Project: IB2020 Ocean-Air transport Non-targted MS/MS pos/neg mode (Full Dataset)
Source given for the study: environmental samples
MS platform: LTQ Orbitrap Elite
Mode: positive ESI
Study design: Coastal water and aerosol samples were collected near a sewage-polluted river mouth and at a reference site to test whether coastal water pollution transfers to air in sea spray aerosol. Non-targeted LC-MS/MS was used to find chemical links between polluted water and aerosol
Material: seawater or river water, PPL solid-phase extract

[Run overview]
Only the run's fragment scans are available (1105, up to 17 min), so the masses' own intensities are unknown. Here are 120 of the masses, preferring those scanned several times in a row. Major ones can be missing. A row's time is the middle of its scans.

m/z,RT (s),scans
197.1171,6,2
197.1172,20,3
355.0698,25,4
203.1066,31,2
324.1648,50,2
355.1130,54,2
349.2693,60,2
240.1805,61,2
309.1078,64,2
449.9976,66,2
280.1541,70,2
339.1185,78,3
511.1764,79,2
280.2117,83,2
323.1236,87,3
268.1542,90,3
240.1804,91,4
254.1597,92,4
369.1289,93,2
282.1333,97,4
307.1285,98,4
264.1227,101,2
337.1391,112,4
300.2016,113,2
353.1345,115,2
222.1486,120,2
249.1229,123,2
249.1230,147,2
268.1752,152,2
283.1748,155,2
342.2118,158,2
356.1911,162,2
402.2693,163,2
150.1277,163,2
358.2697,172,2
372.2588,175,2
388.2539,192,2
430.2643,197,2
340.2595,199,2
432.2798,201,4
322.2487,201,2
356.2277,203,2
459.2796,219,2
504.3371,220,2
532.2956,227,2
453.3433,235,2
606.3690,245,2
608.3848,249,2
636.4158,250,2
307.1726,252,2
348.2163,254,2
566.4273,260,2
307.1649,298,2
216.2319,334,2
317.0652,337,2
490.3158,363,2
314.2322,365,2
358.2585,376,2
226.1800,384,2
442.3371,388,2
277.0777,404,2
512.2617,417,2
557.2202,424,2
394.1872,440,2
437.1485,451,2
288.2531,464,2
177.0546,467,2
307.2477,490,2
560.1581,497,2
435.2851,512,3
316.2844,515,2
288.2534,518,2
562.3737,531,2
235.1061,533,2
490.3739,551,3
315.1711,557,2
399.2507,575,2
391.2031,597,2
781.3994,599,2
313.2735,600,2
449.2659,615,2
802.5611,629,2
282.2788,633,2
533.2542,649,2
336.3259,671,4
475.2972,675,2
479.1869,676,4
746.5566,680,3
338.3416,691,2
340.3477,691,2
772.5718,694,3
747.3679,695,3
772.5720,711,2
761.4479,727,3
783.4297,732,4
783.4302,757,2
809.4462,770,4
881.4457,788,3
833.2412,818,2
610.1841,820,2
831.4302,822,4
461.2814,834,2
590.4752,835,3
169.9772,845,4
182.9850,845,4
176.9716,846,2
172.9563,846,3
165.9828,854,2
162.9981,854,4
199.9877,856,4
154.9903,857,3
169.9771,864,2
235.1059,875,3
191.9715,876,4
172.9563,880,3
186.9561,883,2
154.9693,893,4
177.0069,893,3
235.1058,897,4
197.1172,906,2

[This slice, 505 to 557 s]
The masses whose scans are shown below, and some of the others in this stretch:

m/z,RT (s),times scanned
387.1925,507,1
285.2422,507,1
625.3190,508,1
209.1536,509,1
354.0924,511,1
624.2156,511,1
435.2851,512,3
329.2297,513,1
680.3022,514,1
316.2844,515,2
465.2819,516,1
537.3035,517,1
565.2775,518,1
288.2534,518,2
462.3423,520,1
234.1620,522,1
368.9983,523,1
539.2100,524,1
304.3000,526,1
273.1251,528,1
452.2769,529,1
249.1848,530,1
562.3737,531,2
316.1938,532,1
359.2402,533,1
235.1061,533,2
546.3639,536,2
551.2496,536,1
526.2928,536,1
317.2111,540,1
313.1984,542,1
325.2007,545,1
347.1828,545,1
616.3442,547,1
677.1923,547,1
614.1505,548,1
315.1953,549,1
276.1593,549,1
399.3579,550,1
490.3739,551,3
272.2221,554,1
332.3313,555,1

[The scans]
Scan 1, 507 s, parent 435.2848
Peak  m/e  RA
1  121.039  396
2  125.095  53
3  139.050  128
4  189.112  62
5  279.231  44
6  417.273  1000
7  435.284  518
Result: Level 4: C24H39N2O5+.
Assigned peaks:
121.039: C6H5N2O+
125.095: C8H13O+
139.050: C6H7N2O2+
189.112: C9H17O4+
279.231: C18H31O2+
417.273: C24H37N2O4+
435.284: C24H39N2O5+ (precursor)

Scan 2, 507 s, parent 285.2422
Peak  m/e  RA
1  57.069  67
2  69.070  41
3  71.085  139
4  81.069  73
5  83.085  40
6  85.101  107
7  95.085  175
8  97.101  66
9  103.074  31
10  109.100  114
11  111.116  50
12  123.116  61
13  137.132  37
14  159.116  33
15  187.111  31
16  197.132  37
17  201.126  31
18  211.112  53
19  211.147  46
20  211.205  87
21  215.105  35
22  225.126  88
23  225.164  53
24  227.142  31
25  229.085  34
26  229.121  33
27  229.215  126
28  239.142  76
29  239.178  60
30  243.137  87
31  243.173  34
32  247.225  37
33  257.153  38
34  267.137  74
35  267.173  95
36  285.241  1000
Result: The ion is C17H33O3+.
Assigned peaks:
57.069: C4H9+
69.070: C5H9+
71.085: C5H11+
81.069: C6H9+
83.085: C6H11+
85.101: C6H13+
95.085: C7H11+
97.101: C7H13+
103.074: C5H11O2+
109.100: C8H13+
111.116: C8H15+
123.116: C9H15+
137.132: C10H17+
211.205: C14H27O+
229.215: C14H29O2+
247.225: C14H31O3+
285.241: C17H33O3+ (precursor)

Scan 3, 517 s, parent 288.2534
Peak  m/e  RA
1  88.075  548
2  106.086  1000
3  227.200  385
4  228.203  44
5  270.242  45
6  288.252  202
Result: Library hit: Lauryl diethanolamide; C16H33NO3; [M+H]+; CCCCCCCCCCCC(=O)N(CCO)CCO. Chain isomers are possible.
Assigned peaks:
88.075: C4H10NO+
106.086: C4H12NO2+
227.200: C14H27O2+
270.242: C16H32NO2+
288.252: C16H34NO3+ (precursor)

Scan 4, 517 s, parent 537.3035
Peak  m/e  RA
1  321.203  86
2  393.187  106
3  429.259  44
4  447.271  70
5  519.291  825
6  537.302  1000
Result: C27H46NaO9+; most likely C27H46O9 as [M+Na]+. No structure assigned.
Assigned peaks:
321.203: C17H30NaO4+
393.187: C19H30NaO7+
429.259: C24H38NaO5+
519.291: C27H44NaO8+
537.302: C27H46NaO9+ (precursor)

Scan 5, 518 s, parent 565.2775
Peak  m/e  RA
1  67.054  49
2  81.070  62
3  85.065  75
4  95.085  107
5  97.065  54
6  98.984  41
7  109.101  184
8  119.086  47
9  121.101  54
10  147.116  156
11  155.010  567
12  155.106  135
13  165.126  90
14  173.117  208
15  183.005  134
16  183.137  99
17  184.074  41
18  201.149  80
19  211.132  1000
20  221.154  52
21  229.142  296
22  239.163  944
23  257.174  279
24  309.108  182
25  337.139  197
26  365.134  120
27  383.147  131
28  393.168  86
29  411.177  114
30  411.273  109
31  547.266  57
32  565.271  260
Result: Tentative formulas, best first: C31H42NaO8+ 0.15. Low-mass fragments fit 173.117 C9H17O3+, 165.126 C11H17O+, 155.106 C9H15O2+, 147.116 C11H15+, 109.101 C8H13+, 97.065 C6H9O+, 95.085 C7H11+, 85.065 C5H9O+, 81.070 C6H9+.

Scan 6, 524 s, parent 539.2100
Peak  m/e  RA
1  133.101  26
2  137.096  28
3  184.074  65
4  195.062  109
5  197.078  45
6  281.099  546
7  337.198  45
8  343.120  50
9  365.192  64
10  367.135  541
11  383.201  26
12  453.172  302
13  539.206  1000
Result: The ion is C24H36NaO12+.
Assigned peaks:
133.101: C10H13+
137.096: C9H13O+
195.062: C8H12NaO4+
197.078: C8H14NaO4+
281.099: C12H18NaO6+
337.198: C17H30NaO5+
365.192: C18H30NaO6+
367.135: C16H24NaO8+
383.201: C18H32NaO7+
453.172: C20H30NaO10+
539.206: C24H36NaO12+ (precursor)

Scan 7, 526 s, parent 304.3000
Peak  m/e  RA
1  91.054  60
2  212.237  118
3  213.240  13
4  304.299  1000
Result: [M]+ of C21H38N: Benzododecinium, CCCCCCCCCCCC[N+](C)(C)Cc1ccccc1, or an isomer much like it.
Assigned peaks:
91.054: C7H7+
212.237: C14H30N+
304.299: C21H38N+ (precursor)

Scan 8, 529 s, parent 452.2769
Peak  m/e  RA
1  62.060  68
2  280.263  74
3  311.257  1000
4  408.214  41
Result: lysophosphatidylethanolamine; LPE 16:1; C21H42NO7P; [M+H]+.
Assigned peaks:
62.060: C2H8NO+
311.257: C19H35O3+
408.214: C18H35NO7P+

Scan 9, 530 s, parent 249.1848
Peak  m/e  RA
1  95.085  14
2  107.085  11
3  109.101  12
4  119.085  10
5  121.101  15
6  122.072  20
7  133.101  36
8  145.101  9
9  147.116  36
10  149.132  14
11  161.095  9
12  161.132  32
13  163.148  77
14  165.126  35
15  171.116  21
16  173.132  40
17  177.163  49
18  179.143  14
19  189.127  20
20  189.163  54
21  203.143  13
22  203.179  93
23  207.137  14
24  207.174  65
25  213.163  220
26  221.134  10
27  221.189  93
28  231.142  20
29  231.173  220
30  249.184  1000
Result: C16H25O2+; most likely C16H24O2 as [M+H]+. No structure assigned.
Assigned peaks:
95.085: C7H11+
107.085: C8H11+
109.101: C8H13+
119.085: C9H11+
121.101: C9H13+
133.101: C10H13+
145.101: C11H13+
147.116: C11H15+
149.132: C11H17+
161.095: C11H13O+
161.132: C12H17+
163.148: C12H19+
165.126: C11H17O+
171.116: C13H15+
173.132: C13H17+
177.163: C13H21+
179.143: C12H19O+
189.127: C13H17O+
189.163: C14H21+
203.143: C14H19O+
203.179: C15H23+
207.137: C13H19O2+
207.174: C14H23O+
213.163: C16H21+
221.189: C15H25O+
231.173: C16H23O+
249.184: C16H25O2+ (precursor)

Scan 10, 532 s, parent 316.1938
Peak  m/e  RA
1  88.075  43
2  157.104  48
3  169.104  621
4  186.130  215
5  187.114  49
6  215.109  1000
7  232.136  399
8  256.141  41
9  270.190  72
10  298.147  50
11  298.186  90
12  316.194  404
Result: C16H30NO3S+; most likely C16H29NO3S as [M+H]+. No structure assigned.
Assigned peaks:
88.075: C4H10NO+
157.104: C9H17S+
169.104: C10H17S+
186.130: C10H20NS+
187.114: C10H19OS+
215.109: C11H19O2S+
232.136: C11H22NO2S+
316.194: C16H30NO3S+ (precursor)

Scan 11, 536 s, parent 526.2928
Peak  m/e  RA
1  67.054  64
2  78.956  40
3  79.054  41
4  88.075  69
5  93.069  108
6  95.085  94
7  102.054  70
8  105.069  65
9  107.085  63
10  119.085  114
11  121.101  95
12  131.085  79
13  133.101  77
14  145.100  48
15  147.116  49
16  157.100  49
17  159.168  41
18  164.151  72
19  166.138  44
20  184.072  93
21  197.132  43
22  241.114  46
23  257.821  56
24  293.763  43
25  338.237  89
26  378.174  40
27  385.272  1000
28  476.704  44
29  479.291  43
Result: The ion is C27H45NO7P+.
Assigned peaks:
67.054: C5H7+
79.054: C6H7+
88.075: C4H10NO+
93.069: C7H9+
95.085: C7H11+
102.054: C4H8NO2+
105.069: C8H9+
107.085: C8H11+
119.085: C9H11+
121.101: C9H13+
131.085: C10H11+
133.101: C10H13+
145.100: C11H13+
147.116: C11H15+
157.100: C12H13+
184.072: C5H15NO4P+
197.132: C15H17+
385.272: C25H37O3+

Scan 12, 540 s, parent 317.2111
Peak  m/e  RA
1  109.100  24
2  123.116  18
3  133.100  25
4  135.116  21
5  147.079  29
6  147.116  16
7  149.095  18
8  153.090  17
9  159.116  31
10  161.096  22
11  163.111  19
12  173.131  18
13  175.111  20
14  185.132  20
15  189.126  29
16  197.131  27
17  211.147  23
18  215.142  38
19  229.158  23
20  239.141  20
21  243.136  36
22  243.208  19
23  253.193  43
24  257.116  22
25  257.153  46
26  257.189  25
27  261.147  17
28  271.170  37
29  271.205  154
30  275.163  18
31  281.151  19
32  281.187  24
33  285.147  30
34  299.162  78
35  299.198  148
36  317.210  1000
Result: C20H29O3+; most likely C20H28O3 as [M+H]+. No structure assigned.
Assigned peaks:
109.100: C8H13+
123.116: C9H15+
133.100: C10H13+
135.116: C10H15+
147.079: C10H11O+
147.116: C11H15+
149.095: C10H13O+
153.090: C9H13O2+
159.116: C12H15+
161.096: C11H13O+
163.111: C11H15O+
173.131: C13H17+
175.111: C12H15O+
185.132: C14H17+
189.126: C13H17O+
197.131: C15H17+
211.147: C16H19+
215.142: C15H19O+
229.158: C16H21O+
239.141: C17H19O+
243.136: C16H19O2+
253.193: C19H25+
257.153: C17H21O2+
257.189: C18H25O+
261.147: C16H21O3+
271.205: C19H27O+
275.163: C17H23O3+
299.198: C20H27O2+
317.210: C20H29O3+ (precursor)
Chance of each structure for C20H28O3 [M+H]+:
7-oxo-13-epi-pimara-8,15-dien-18-oic acid, C=CC1(C)CCC2=C(C1)C(=O)CC1C(C)(C(=O)O)CCCC21C, p=0.06
C=CC1(C)CCC2=C(CCC3C(C)(C(=O)O)CCCC23C)C1=O, p=0.06
C=CC1(C)CC2CCC3C(C)(C(=O)O)CCCC3(C)C2=CC1=O, p=0.03
not listed, p=0.85

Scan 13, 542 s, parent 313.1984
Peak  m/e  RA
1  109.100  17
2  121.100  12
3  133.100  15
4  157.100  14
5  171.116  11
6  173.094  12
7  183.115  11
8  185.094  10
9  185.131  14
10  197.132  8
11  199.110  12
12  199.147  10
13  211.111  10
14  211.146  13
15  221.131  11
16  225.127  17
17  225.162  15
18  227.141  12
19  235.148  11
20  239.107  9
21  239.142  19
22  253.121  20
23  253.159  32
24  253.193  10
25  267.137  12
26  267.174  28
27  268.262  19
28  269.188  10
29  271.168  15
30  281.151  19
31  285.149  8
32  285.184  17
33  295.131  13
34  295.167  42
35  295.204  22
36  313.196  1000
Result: Low-mass fragments fit 171.116 C13H15+, 157.100 C12H13+, 133.100 C10H13+, 109.100 C8H13+.

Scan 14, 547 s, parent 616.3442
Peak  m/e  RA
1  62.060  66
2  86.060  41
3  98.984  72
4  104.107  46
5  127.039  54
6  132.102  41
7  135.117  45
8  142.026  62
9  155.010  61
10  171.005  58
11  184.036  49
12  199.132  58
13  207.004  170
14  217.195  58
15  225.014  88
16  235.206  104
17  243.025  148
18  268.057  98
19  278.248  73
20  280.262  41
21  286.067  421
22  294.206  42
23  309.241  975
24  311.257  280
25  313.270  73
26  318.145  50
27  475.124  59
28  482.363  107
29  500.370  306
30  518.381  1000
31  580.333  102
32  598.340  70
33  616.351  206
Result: C27H55NO12P+; most likely C27H54NO12P as [M+H]+. No structure assigned. A better scan would help confirm this.
Assigned peaks:
62.060: C2H8NO+
86.060: C4H8NO+
98.984: H4O4P+
104.107: C5H14NO+
127.039: C6H7O3+
135.117: C10H15+
142.026: C2H9NO4P+
155.010: C3H8O5P+
171.005: C3H8O6P+
184.036: C4H11NO5P+
199.132: C11H19O3+
207.004: C6H8O6P+
217.195: C16H25+
225.014: C6H10O7P+
243.025: C6H12O8P+
268.057: C8H15NO7P+
278.248: C18H32NO+
280.262: C18H34NO+
286.067: C8H17NO8P+
294.206: C17H28NO3+
309.241: C19H33O3+
311.257: C19H35O3+
318.145: C14H25NO5P+
500.370: C24H55NO7P+

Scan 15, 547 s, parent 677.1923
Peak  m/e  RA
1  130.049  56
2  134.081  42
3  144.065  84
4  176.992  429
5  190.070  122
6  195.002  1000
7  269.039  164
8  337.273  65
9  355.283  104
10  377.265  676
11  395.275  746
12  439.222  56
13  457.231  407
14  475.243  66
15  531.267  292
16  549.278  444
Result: Low-mass fragments fit 144.065 C6H10NO3+, 130.049 C5H8NO3+.

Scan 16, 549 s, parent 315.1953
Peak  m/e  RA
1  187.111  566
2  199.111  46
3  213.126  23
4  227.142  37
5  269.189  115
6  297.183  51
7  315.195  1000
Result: [M+H]+ of C20H26O3. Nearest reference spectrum 1,4a-dimethyl-9-oxo-7-propan-2-yl-3,4,10,10a-tetrahydro-2H-phenanthrene-1-carboxylic acid, CC(C)c1ccc2c(c1)C(=O)CC1C(C)(C(=O)O)CCCC21C; the fit is partial, so an isomer is as likely.
Assigned peaks:
187.111: C13H15O+
199.111: C14H15O+
213.126: C15H17O+
227.142: C16H19O+
269.189: C19H25O+
315.195: C20H27O3+ (precursor)

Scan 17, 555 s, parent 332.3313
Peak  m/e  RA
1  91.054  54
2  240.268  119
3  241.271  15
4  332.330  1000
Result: [M]+ of C23H42N: Benzyl-dimethyl-tetradecylammonium, CCCCCCCCCCCCCC[N+](C)(C)Cc1ccccc1, or an isomer much like it.
Assigned peaks:
91.054: C7H7+
240.268: C16H34N+
332.330: C23H42N+ (precursor)

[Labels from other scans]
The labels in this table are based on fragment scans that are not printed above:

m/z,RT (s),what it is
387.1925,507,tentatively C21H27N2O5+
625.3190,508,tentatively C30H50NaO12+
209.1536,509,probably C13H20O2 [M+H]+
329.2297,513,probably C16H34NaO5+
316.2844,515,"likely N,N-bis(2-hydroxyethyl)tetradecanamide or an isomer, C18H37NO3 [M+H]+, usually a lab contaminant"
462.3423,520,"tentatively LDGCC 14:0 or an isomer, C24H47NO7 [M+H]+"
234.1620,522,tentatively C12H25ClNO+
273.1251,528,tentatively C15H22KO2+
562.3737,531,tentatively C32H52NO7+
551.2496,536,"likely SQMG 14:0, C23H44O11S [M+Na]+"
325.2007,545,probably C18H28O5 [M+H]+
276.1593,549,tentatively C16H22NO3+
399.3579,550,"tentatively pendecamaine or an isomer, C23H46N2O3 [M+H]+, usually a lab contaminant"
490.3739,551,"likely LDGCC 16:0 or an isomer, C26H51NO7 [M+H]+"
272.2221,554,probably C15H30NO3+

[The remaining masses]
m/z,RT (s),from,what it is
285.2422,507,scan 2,C17H33O3+
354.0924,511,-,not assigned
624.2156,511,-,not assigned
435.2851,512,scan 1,C24H39N2O5+
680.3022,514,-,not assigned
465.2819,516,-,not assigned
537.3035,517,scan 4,probably C27H46O9 [M+Na]+
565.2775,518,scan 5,not assigned
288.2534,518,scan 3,"putatively Lauryl diethanolamide or an isomer, C16H33NO3 [M+H]+, usually a lab contaminant"
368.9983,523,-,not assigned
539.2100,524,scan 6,C24H36NaO12+
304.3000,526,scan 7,"Benzododecinium or an isomer, C21H38N [M]+, usually a lab contaminant"
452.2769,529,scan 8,"LPE 16:1, C21H42NO7P [M+H]+"
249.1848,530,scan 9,probably C16H24O2 [M+H]+
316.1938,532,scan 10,probably C16H29NO3S [M+H]+
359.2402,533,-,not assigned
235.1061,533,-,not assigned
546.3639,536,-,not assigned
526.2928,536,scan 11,C27H45NO7P+
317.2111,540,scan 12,probably C20H28O3 [M+H]+
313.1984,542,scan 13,not assigned
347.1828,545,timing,probably [M+Na]+ of the molecule that gives 325.2007 (C18H28O5)
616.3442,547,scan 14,probably C27H54NO12P [M+H]+
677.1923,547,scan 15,not assigned
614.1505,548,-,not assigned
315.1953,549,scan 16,"tentatively 1,4a-dimethyl-9-oxo-7-propan-2-yl-3,4,10,10a-tetrahydro-2H-phenanthrene-1-carboxylic acid or an isomer, C20H26O3 [M+H]+"
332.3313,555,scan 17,"Benzyl-dimethyl-tetradecylammonium or an isomer, C23H42N [M]+, usually a lab contaminant"

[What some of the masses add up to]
- At 545 s, 2 masses probably come from one molecule, C18H28O5: 325.2007 [M+H]+ and 347.1828 [M+Na]+.